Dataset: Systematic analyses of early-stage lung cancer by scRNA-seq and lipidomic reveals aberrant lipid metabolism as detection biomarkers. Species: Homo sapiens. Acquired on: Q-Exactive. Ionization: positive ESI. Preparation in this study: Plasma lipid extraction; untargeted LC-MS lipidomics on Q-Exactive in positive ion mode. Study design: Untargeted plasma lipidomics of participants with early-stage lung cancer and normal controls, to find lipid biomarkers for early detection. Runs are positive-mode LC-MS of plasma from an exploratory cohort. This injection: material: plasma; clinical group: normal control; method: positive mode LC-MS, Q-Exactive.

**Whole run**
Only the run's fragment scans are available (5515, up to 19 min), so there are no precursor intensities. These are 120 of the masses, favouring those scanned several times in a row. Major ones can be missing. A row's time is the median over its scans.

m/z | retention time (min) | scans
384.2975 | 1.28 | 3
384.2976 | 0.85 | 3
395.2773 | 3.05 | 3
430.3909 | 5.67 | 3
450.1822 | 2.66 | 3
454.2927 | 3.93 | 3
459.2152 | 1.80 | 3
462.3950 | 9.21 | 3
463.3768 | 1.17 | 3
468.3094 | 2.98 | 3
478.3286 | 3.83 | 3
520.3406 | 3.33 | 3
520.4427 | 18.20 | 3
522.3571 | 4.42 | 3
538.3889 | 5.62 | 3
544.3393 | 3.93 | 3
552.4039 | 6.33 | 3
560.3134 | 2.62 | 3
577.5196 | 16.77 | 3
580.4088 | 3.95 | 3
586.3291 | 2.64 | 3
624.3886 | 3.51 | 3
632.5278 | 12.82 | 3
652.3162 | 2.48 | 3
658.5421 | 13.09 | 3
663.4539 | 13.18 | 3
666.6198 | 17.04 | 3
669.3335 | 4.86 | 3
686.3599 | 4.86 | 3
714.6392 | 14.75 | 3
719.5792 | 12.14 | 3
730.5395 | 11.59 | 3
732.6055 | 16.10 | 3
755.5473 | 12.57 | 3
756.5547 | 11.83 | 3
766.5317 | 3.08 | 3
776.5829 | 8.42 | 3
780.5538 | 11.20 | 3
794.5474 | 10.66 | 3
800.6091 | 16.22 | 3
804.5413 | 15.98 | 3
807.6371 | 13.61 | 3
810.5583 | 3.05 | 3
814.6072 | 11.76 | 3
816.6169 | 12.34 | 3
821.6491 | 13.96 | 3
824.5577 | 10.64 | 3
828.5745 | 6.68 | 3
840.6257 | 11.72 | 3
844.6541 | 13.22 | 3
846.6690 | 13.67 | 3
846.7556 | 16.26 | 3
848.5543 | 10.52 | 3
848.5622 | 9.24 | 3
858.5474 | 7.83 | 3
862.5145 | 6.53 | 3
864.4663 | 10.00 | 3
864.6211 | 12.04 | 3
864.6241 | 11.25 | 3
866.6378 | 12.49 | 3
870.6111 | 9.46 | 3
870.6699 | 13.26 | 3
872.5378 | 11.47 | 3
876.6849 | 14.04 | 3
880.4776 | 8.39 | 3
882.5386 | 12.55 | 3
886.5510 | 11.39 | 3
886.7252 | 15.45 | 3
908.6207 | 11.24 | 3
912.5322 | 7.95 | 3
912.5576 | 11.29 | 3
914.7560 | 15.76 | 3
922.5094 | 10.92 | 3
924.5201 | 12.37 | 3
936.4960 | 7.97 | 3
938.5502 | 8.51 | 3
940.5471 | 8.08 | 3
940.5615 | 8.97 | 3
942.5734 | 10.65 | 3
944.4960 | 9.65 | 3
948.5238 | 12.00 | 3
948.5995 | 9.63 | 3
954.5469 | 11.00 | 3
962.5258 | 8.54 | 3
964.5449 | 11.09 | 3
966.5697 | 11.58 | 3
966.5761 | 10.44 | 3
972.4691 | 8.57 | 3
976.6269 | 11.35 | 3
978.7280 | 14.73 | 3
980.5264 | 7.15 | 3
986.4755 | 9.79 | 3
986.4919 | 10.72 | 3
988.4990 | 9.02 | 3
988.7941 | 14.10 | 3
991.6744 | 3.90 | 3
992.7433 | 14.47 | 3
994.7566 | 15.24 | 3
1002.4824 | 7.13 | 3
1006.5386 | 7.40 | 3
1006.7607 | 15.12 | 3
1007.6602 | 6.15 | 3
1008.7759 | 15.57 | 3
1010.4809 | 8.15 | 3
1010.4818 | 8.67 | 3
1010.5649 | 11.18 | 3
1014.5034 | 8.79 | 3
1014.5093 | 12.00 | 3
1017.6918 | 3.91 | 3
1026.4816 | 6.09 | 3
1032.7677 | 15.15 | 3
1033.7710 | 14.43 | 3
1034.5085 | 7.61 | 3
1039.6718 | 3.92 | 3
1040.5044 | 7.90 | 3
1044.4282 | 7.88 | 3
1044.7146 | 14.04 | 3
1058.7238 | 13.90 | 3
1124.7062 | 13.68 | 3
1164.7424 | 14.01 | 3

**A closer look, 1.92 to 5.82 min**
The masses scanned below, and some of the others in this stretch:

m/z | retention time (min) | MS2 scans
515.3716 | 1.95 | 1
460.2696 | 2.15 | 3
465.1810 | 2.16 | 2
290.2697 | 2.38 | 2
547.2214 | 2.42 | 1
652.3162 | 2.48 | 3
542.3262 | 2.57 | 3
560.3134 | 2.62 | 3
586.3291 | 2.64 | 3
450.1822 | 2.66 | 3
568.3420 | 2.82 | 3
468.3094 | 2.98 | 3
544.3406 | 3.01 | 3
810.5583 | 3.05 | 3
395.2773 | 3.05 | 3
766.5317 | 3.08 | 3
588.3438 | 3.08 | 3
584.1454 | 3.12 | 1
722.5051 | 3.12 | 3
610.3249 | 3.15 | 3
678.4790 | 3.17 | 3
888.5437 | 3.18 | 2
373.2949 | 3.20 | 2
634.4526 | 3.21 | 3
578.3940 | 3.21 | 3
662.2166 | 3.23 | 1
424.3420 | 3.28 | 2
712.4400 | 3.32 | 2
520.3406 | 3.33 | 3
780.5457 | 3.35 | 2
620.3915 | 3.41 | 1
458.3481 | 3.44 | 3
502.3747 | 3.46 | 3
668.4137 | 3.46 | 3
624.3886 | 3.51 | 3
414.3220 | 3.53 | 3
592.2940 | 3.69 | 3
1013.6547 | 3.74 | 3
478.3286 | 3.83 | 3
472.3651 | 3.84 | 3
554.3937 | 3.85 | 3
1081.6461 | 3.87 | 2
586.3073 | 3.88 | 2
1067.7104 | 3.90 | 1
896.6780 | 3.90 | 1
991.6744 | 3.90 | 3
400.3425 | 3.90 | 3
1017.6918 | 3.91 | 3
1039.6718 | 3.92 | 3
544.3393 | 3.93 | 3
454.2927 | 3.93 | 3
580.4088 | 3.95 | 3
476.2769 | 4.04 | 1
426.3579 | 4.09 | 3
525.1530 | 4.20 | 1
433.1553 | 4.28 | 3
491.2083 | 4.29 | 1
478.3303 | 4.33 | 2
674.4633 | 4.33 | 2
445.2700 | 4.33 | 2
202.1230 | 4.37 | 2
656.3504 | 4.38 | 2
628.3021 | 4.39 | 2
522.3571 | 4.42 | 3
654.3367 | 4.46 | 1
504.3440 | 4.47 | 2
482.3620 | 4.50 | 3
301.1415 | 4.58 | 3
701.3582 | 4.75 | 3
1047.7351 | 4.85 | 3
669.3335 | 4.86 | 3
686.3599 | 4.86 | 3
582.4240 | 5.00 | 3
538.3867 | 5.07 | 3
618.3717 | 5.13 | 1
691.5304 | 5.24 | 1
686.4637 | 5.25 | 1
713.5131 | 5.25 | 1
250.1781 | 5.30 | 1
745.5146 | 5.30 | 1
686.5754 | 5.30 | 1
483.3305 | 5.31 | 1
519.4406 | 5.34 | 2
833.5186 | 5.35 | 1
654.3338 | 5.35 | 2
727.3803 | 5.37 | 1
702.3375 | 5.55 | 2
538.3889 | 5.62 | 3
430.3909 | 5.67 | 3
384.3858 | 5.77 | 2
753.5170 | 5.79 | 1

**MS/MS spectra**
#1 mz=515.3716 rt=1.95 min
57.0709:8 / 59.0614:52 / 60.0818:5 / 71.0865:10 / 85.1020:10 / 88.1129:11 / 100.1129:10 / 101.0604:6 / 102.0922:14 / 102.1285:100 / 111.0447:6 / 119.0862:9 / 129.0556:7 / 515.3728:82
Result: Ion formula C30H52NaO5+; adduct and structure open. This ion alone may not settle the call. Some main peaks are unassigned, so the spectrum may be mixed.

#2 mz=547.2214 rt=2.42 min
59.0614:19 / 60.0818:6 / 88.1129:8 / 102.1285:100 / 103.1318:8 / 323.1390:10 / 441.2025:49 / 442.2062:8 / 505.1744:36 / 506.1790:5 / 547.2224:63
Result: Mass differences fit C3H6 to 505.1744. Small ions: 102.1285 C6H16N+, 88.1129 C5H14N+, 60.0818 C3H10N+, 59.0614 C2H7N2+. No formula scored well. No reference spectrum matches.

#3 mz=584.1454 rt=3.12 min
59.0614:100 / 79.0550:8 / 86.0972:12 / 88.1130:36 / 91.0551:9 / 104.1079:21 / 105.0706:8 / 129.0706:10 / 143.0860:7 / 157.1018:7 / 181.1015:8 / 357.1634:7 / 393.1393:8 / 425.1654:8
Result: Small ions: 129.0706 C10H9+, 105.0706 C8H9+, 104.1079 C5H14NO+, 91.0551 C7H7+, 88.1130 C5H14N+, 86.0972 C5H12N+, 79.0550 C6H7+, 59.0614 C2H7N2+. Often a marker: 104.1079 (choline); isomers are possible. No formula scored well. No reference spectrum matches.

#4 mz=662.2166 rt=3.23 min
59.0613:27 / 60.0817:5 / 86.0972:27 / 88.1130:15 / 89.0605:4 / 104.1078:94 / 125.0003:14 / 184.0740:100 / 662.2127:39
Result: Small ions: 104.1078 C5H14NO+, 88.1130 C5H14N+, 86.0972 C5H12N+, 59.0613 C2H7N2+. Often a marker: 104.1078 (choline); isomers are possible. No formula scored well. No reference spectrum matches.

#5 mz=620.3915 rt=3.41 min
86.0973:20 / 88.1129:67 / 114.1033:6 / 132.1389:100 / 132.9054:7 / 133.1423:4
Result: Small ions: 132.1389 C7H18NO+, 88.1129 C5H14N+, 86.0973 C5H12N+. No formula scored well. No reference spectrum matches.

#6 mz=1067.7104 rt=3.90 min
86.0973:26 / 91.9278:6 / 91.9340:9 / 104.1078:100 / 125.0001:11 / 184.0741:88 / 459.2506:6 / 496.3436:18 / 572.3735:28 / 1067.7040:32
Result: Small ions: 104.1078 C5H14NO+, 86.0973 C5H12N+. Often a marker: 104.1078 (choline); isomers are possible. No formula scored well. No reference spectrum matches.

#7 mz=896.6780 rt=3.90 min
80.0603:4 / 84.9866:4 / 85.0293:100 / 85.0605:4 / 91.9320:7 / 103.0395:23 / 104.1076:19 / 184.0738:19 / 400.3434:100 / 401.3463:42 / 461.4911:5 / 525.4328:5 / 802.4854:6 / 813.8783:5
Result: Small ions: 104.1076 C5H14NO+, 103.0395 C4H7O3+, 85.0293 C4H5O2+. Often a marker: 104.1076 (choline); isomers are possible. No formula scored well. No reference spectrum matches.

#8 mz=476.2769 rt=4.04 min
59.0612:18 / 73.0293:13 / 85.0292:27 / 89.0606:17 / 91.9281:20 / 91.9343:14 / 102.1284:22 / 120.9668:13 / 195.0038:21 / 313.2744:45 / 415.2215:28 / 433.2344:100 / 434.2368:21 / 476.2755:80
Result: Likely the lipid LPE 16:0 (C21H44NO7P, [M+Na]+).
Fragment ions:
m/z 476.2755 C21H44NNaO7P+ precursor
m/z 433.2344 C19H39NaO7P+ loss of C2H5N
m/z 313.2744 C19H37O3+ loss of C2H7NNaO4P
m/z 195.0038 C3H9NaO6P+
m/z 102.1284 C6H16N+
m/z 89.0606 C4H9O2+
m/z 85.0292 C4H5O2+
m/z 73.0293 C3H5O2+

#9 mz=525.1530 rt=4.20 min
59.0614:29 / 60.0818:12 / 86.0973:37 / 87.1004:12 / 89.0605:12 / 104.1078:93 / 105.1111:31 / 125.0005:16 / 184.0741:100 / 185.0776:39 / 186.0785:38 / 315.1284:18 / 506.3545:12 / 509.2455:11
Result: Small ions: 104.1078 C5H14NO+, 89.0605 C4H9O2+, 86.0973 C5H12N+, 60.0818 C3H10N+, 59.0614 C2H7N2+. Often a marker: 104.1078 (choline); isomers are possible. No formula scored well. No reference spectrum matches.

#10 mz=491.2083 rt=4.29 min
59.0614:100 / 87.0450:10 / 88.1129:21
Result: Small ions: 88.1129 C5H14N+, 87.0450 C4H7O2+, 59.0614 C2H7N2+. No formula scored well. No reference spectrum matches.

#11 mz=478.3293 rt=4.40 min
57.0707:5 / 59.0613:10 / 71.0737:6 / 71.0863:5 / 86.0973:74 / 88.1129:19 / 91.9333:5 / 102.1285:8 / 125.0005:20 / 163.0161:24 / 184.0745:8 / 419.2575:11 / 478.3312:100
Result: Likely the lipid LPC 16:0 (C24H50NO7P, [M+H-H2O]+).
Fragment ions:
m/z 478.3312 C24H49NO6P+ precursor
m/z 419.2575 C21H40O6P+ loss of C3H9N
m/z 163.0161 C5H8O4P+
m/z 125.0005 C2H6O4P+
m/z 102.1285 C6H16N+
m/z 88.1129 C5H14N+
m/z 86.0973 C5H12N+
m/z 71.0863 C5H11+
m/z 57.0707 C4H9+

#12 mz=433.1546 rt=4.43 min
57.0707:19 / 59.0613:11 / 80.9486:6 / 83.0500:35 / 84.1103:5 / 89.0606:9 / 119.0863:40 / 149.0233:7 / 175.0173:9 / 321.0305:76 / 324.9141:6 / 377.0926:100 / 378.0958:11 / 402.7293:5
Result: Mass differences fit C4H8 to 377.0926. Small ions: 119.0863 C9H11+, 89.0606 C4H9O2+, 59.0613 C2H7N2+, 57.0707 C4H9+. Candidate ion formulas, none certain: C20H25N4O5S+ 0.22; C28H21N2O3+ 0.11. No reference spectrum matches.

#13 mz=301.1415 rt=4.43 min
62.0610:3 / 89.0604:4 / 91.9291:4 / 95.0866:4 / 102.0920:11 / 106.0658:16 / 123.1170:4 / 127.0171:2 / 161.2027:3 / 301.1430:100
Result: Small ions: 106.0658 C7H8N+, 95.0866 C7H11+, 89.0604 C4H9O2+, 62.0610 C2H8NO+. Often a marker: 89.0604 (polyethylene glycol unit); isomers are possible. No formula scored well. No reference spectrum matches.

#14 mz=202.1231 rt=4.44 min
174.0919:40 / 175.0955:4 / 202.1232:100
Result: [M+H]+ of C13H15NO; best candidate, uncertain: 6-ethoxy-2,4-dimethylquinoline, CCOc1ccc2nc(C)cc(C)c2c1.
Fragment ions:
m/z 202.1232 C13H16NO+ precursor
m/z 174.0919 C11H12NO+ loss of C2H4
Ranked candidates for C13H15NO [M+H]+:
6-ethoxy-2,4-dimethylquinoline, CCOc1ccc2nc(C)cc(C)c2c1 0.67
not listed 0.33

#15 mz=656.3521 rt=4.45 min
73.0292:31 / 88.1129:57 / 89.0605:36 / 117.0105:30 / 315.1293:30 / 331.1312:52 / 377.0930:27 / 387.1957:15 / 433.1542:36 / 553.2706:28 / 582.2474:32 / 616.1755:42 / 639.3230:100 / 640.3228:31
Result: Small ions: 89.0605 C4H9O2+, 88.1129 C5H14N+, 73.0292 C3H5O2+. Often a marker: 89.0605 (polyethylene glycol unit); isomers are possible. No formula scored well. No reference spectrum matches.

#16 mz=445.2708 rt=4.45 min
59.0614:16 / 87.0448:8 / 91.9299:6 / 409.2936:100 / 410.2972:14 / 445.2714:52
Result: Small ions: 87.0448 C4H7O2+, 59.0614 C2H7N2+. No formula scored well. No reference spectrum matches.

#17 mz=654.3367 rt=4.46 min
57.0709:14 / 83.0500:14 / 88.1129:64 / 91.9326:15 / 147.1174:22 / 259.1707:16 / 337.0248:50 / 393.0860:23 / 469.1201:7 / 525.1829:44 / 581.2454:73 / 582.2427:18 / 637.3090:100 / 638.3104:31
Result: Ion formula probably C33H54NO8P2+.
Fragment ions:
m/z 637.3090 C33H51O8P2+ loss of NH3
m/z 582.2427 C28H42NO8P2+ loss of C5H12
m/z 581.2454 C29H43O8P2+ loss of C4H11N
m/z 525.1829 C25H35O8P2+ loss of C8H19N
m/z 469.1201 C21H27O8P2+ loss of C12H27N
m/z 393.0860 C15H23O8P2+
m/z 259.1707 C17H23O2+
m/z 147.1174 C11H15+
m/z 83.0500 C5H7O+
m/z 57.0709 C4H9+

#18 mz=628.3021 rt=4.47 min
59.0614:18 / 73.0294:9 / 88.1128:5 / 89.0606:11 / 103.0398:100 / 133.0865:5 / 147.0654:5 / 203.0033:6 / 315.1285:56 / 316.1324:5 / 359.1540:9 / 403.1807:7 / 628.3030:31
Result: Small ions: 103.0398 C4H7O3+, 89.0606 C4H9O2+, 73.0294 C3H5O2+, 59.0614 C2H7N2+. No formula scored well. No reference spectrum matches.

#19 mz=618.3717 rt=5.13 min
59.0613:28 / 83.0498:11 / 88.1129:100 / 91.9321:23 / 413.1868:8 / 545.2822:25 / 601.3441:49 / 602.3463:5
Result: Ion formula probably C29H58NNaO9P+. This ion alone may not settle the call.

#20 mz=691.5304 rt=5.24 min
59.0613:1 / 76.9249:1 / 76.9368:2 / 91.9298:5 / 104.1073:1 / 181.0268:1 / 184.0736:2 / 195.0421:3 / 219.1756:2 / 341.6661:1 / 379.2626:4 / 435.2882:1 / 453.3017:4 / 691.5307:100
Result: Small ions: 104.1073 C5H14NO+, 59.0613 C2H7N2+. Often a marker: 104.1073 (choline); isomers are possible. No formula scored well. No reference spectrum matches.

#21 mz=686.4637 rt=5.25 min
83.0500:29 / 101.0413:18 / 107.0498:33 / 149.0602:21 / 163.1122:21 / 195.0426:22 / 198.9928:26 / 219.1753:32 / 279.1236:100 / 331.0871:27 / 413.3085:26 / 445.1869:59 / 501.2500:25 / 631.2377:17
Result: C40H64NO8+; most likely C40H60O8 as [M+NH4]+. No structure assigned. Likely class: Benzene and substituted derivatives. This scan alone may not settle the call.
Fragment ions:
m/z 501.2500 C28H37O8+ loss of C12H27N
m/z 445.1869 C24H29O8+
m/z 413.3085 C27H41O3+
m/z 279.1236 C15H19O5+
m/z 219.1753 C15H23O+
m/z 163.1122 C11H15O+
m/z 149.0602 C9H9O2+
m/z 107.0498 C7H7O+
m/z 83.0500 C5H7O+
Ranked candidates for C40H60O8 [M+NH4]+:
CC(C)(C)c1cc(CCC(=O)OCC2(COC(=O)CCc3cc(C(C)(C)C)c(O)c(C(C)(C)C)c3)COCOC2)cc(C(C)(C)C)c1O (in silico) 0.16
CC(COC=O)(COC(=O)CCc1cc(C(C)(C)C)c(O)c(C(C)(C)C)c1)COC(=O)CCc1cc(C(C)(C)C)c(O)c(C(C)(C)C)c1 0.03
not listed 0.81

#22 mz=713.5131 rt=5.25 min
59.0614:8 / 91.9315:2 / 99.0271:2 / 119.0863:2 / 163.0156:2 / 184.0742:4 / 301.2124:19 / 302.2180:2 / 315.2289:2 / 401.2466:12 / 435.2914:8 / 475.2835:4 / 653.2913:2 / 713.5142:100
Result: Small ions: 119.0863 C9H11+, 59.0614 C2H7N2+. No formula scored well. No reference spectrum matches.

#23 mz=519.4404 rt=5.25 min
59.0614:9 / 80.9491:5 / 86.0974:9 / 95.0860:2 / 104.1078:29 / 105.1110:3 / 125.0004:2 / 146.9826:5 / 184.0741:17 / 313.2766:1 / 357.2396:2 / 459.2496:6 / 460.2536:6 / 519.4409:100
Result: Small ions: 104.1078 C5H14NO+, 95.0860 C7H11+, 86.0974 C5H12N+, 59.0614 C2H7N2+. Often a marker: 104.1078 (choline); isomers are possible. No formula scored well. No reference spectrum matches.

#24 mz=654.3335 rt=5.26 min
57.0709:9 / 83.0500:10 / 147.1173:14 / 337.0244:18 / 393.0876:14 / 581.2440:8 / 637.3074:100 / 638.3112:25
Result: [M+NH4]+ of C33H50O8P2; best candidate, uncertain: CC(C)(C)c1ccc(OP2(=O)OCC3(CO2)COP(=O)(Oc2ccc(C(C)(C)C)cc2C(C)(C)C)OC3)c(C(C)(C)C)c1.
Fragment ions:
m/z 637.3074 C33H51O8P2+ loss of NH3
m/z 581.2440 C29H43O8P2+ loss of C4H11N
m/z 393.0876 C15H23O8P2+
m/z 147.1173 C11H15+
m/z 83.0500 C5H7O+
m/z 57.0709 C4H9+
Ranked candidates for C33H50O8P2 [M+NH4]+:
CC(C)(C)c1ccc(OP2(=O)OCC3(CO2)COP(=O)(Oc2ccc(C(C)(C)C)cc2C(C)(C)C)OC3)c(C(C)(C)C)c1 0.63
not listed 0.37

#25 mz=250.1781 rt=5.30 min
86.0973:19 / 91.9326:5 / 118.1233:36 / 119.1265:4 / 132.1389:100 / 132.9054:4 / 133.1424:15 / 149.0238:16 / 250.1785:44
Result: [M+Na]+ of C13H25NO2; a weak lead is 13-aminotridec-8-enoic acid, NCCCCC=CCCCCCCC(=O)O or something close to it. This ion alone may not settle the call.
Fragment ions:
m/z 250.1785 C13H25NNaO2+ precursor
m/z 132.1389 C7H18NO+ loss of C6H7NaO
m/z 118.1233 C6H16NO+ loss of C7H9NaO
m/z 86.0973 C5H12N+ loss of C8H13NaO2

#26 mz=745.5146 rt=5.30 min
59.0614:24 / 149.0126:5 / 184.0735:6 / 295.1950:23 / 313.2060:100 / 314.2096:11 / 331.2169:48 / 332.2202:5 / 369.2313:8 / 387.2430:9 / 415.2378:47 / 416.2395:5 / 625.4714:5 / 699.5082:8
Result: Small ions: 59.0614 C2H7N2+. Candidate ion formulas, none certain: C46H69N2O6+ 0.08. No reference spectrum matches.

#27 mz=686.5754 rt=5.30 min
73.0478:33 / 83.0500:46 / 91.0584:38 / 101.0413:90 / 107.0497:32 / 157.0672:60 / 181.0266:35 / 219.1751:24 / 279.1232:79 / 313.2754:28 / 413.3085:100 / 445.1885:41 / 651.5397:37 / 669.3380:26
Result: Fragments are those of a diacylglycerol. Mass fits DG 16:0_24:6, C43H72O5, as [M+NH4]+. Double-bond positions are not determined.
Fragment ions:
m/z 651.5397 C43H71O4+ loss of H2O + NH3
m/z 413.3085 C27H41O3+
m/z 313.2754 C19H37O3+
m/z 279.1232 C15H19O5+
m/z 219.1751 C15H23O+
m/z 157.0672 C11H9O+
m/z 107.0497 C7H7O+
m/z 83.0500 C5H7O+

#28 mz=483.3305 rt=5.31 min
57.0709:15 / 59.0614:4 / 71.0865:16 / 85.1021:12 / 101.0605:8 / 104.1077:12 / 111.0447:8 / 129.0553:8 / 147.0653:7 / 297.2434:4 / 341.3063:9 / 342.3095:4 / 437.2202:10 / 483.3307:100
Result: Small ions: 104.1077 C5H14NO+, 85.1021 C6H13+, 71.0865 C5H11+, 59.0614 C2H7N2+, 57.0709 C4H9+. Often a marker: 104.1077 (choline); isomers are possible. No formula scored well. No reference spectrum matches.

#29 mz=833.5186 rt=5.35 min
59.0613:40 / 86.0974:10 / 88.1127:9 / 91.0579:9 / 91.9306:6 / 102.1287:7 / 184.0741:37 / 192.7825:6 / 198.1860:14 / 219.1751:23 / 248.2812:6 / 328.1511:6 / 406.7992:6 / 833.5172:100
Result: Small ions: 102.1287 C6H16N+, 88.1127 C5H14N+, 86.0974 C5H12N+, 59.0613 C2H7N2+. No formula scored well. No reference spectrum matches.

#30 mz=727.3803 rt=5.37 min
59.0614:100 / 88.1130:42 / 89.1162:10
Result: Small ions: 88.1130 C5H14N+, 59.0614 C2H7N2+. No formula scored well. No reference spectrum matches.

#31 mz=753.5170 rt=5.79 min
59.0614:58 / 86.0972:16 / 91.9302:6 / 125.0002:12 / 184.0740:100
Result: Small ions: 86.0972 C5H12N+, 59.0614 C2H7N2+. Candidate ion formulas, none certain: C41H74N2O8P+ 0.09. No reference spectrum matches.

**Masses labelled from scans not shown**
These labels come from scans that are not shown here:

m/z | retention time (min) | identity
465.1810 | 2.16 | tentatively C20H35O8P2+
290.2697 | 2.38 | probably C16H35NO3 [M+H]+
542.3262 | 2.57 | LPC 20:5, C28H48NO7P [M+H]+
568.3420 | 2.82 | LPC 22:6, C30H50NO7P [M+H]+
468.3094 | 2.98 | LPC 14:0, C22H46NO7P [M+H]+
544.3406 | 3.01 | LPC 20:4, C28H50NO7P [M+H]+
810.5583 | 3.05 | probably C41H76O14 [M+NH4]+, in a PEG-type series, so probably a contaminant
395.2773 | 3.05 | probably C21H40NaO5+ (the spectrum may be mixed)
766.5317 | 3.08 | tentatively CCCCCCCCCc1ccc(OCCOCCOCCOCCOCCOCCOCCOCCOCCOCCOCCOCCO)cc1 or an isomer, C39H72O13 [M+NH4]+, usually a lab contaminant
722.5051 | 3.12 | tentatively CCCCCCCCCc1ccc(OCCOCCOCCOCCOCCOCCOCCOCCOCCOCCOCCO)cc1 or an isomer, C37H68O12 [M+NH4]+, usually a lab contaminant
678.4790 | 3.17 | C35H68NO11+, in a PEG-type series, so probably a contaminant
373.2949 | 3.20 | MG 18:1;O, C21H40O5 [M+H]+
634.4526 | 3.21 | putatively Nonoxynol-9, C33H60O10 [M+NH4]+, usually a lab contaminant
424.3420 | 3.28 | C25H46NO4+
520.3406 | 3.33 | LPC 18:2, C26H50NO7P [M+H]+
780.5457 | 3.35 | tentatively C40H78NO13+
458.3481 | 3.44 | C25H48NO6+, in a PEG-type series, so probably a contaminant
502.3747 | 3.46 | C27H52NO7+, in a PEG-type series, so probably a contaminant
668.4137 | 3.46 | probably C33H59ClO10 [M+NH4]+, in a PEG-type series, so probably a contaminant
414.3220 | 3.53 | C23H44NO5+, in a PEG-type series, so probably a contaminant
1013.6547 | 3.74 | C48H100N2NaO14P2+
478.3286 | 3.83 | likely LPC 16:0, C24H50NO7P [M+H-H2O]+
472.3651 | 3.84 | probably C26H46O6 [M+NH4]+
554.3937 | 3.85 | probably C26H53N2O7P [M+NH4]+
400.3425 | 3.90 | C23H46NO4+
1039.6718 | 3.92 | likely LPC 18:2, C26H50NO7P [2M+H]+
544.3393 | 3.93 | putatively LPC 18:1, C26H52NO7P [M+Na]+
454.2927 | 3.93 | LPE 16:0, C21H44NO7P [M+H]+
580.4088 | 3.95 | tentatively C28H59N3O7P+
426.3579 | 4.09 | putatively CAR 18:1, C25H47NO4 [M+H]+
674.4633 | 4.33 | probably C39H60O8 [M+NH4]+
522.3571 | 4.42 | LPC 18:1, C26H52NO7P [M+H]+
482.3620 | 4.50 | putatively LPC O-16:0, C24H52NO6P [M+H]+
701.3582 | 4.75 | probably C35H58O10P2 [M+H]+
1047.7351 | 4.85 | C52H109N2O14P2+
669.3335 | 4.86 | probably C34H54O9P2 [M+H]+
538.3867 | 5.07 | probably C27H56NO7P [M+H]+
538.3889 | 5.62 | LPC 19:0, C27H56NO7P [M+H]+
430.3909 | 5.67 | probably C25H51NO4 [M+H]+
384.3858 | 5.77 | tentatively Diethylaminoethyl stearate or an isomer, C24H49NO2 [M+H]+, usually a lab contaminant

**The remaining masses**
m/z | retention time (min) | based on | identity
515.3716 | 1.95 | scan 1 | probably C30H52NaO5+ (the spectrum may be mixed)
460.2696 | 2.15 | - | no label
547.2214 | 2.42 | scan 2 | no label
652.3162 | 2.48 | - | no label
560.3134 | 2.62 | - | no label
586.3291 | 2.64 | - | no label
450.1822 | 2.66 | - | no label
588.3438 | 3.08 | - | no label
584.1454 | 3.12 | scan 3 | no label
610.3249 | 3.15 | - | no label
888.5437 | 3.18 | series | likely a PEG-type polymer or detergent, in a series 44.026 Da apart in neutral mass
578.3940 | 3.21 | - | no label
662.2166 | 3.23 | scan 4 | no label
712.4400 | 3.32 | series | likely a PEG-type polymer or detergent, in a series 44.026 Da apart in neutral mass
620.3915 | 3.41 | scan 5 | no label
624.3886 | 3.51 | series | likely a PEG-type polymer or detergent, in a series 44.026 Da apart in neutral mass
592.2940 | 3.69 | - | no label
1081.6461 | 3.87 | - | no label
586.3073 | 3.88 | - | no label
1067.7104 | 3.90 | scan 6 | no label
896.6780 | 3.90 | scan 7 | no label
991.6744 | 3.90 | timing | probably [2M+H]+ of the molecule that gives 478.3286 (likely LPC 16:0)
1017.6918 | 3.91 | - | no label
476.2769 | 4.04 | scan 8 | likely LPE 16:0, C21H44NO7P [M+Na]+
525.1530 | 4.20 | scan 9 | no label
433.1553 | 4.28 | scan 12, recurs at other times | no label (perhaps background, or a peak's tail)
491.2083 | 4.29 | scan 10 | no label
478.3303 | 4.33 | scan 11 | likely LPC 16:0, C24H50NO7P [M+H-H2O]+
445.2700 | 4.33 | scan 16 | no label
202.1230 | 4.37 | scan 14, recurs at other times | tentatively 6-ethoxy-2,4-dimethylquinoline, C13H15NO [M+H]+ (perhaps background, or a peak's tail)
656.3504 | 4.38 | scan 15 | no label
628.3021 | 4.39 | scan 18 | no label
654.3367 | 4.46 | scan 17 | tentatively C33H54NO8P2+
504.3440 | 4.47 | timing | probably [M+Na]+ of the molecule that gives 482.3620 (putatively LPC O-16:0)
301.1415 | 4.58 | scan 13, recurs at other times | no label (perhaps background, or a peak's tail)
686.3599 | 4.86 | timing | probably [M+NH4]+ of the molecule that gives 669.3335 (C34H54O9P2)
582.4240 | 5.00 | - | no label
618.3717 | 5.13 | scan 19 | tentatively C29H58NNaO9P+
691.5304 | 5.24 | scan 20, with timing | probably [M+Na]+ of the molecule that gives 686.5754 (DG 16:0_24:6)
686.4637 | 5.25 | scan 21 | probably C40H60O8 [M+NH4]+
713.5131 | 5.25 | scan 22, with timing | probably [M+2Na-H]+ of the molecule that gives 686.5754 (DG 16:0_24:6)
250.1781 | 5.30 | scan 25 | tentatively 13-aminotridec-8-enoic acid or an isomer, C13H25NO2 [M+Na]+
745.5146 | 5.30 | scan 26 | no label
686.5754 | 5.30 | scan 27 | DG 16:0_24:6, C43H72O5 [M+NH4]+
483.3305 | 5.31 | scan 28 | no label
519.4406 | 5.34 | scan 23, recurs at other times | no label (perhaps background, or a peak's tail)
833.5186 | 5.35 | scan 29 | no label
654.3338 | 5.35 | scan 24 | tentatively CC(C)(C)c1ccc(OP2(=O)OCC3(CO2)COP(=O)(Oc2ccc(C(C)(C)C)cc2C(C)(C)C)OC3)c(C(C)(C)C)c1, C33H50O8P2 [M+NH4]+, usually a lab contaminant
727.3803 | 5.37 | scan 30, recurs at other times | no label (perhaps background, or a peak's tail)
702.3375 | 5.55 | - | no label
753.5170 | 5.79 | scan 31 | no label

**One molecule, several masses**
- At 3.83 min, 2 masses probably come from one molecule, likely LPC 16:0 (C24H50NO7P): 478.3286 [M+H-H2O]+ and 991.6744 [2M+H]+.
- At 4.50 min, 2 masses probably come from one molecule, putatively LPC O-16:0 (C24H52NO6P): 482.3620 [M+H]+ and 504.3440 [M+Na]+.
- At 4.86 min, 2 masses probably come from one molecule, C34H54O9P2: 669.3335 [M+H]+ and 686.3599 [M+NH4]+.
- At 5.30 min, 3 masses probably come from one molecule, DG 16:0_24:6 (C43H72O5): 686.5754 [M+NH4]+, 691.5304 [M+Na]+ and 713.5131 [M+2Na-H]+.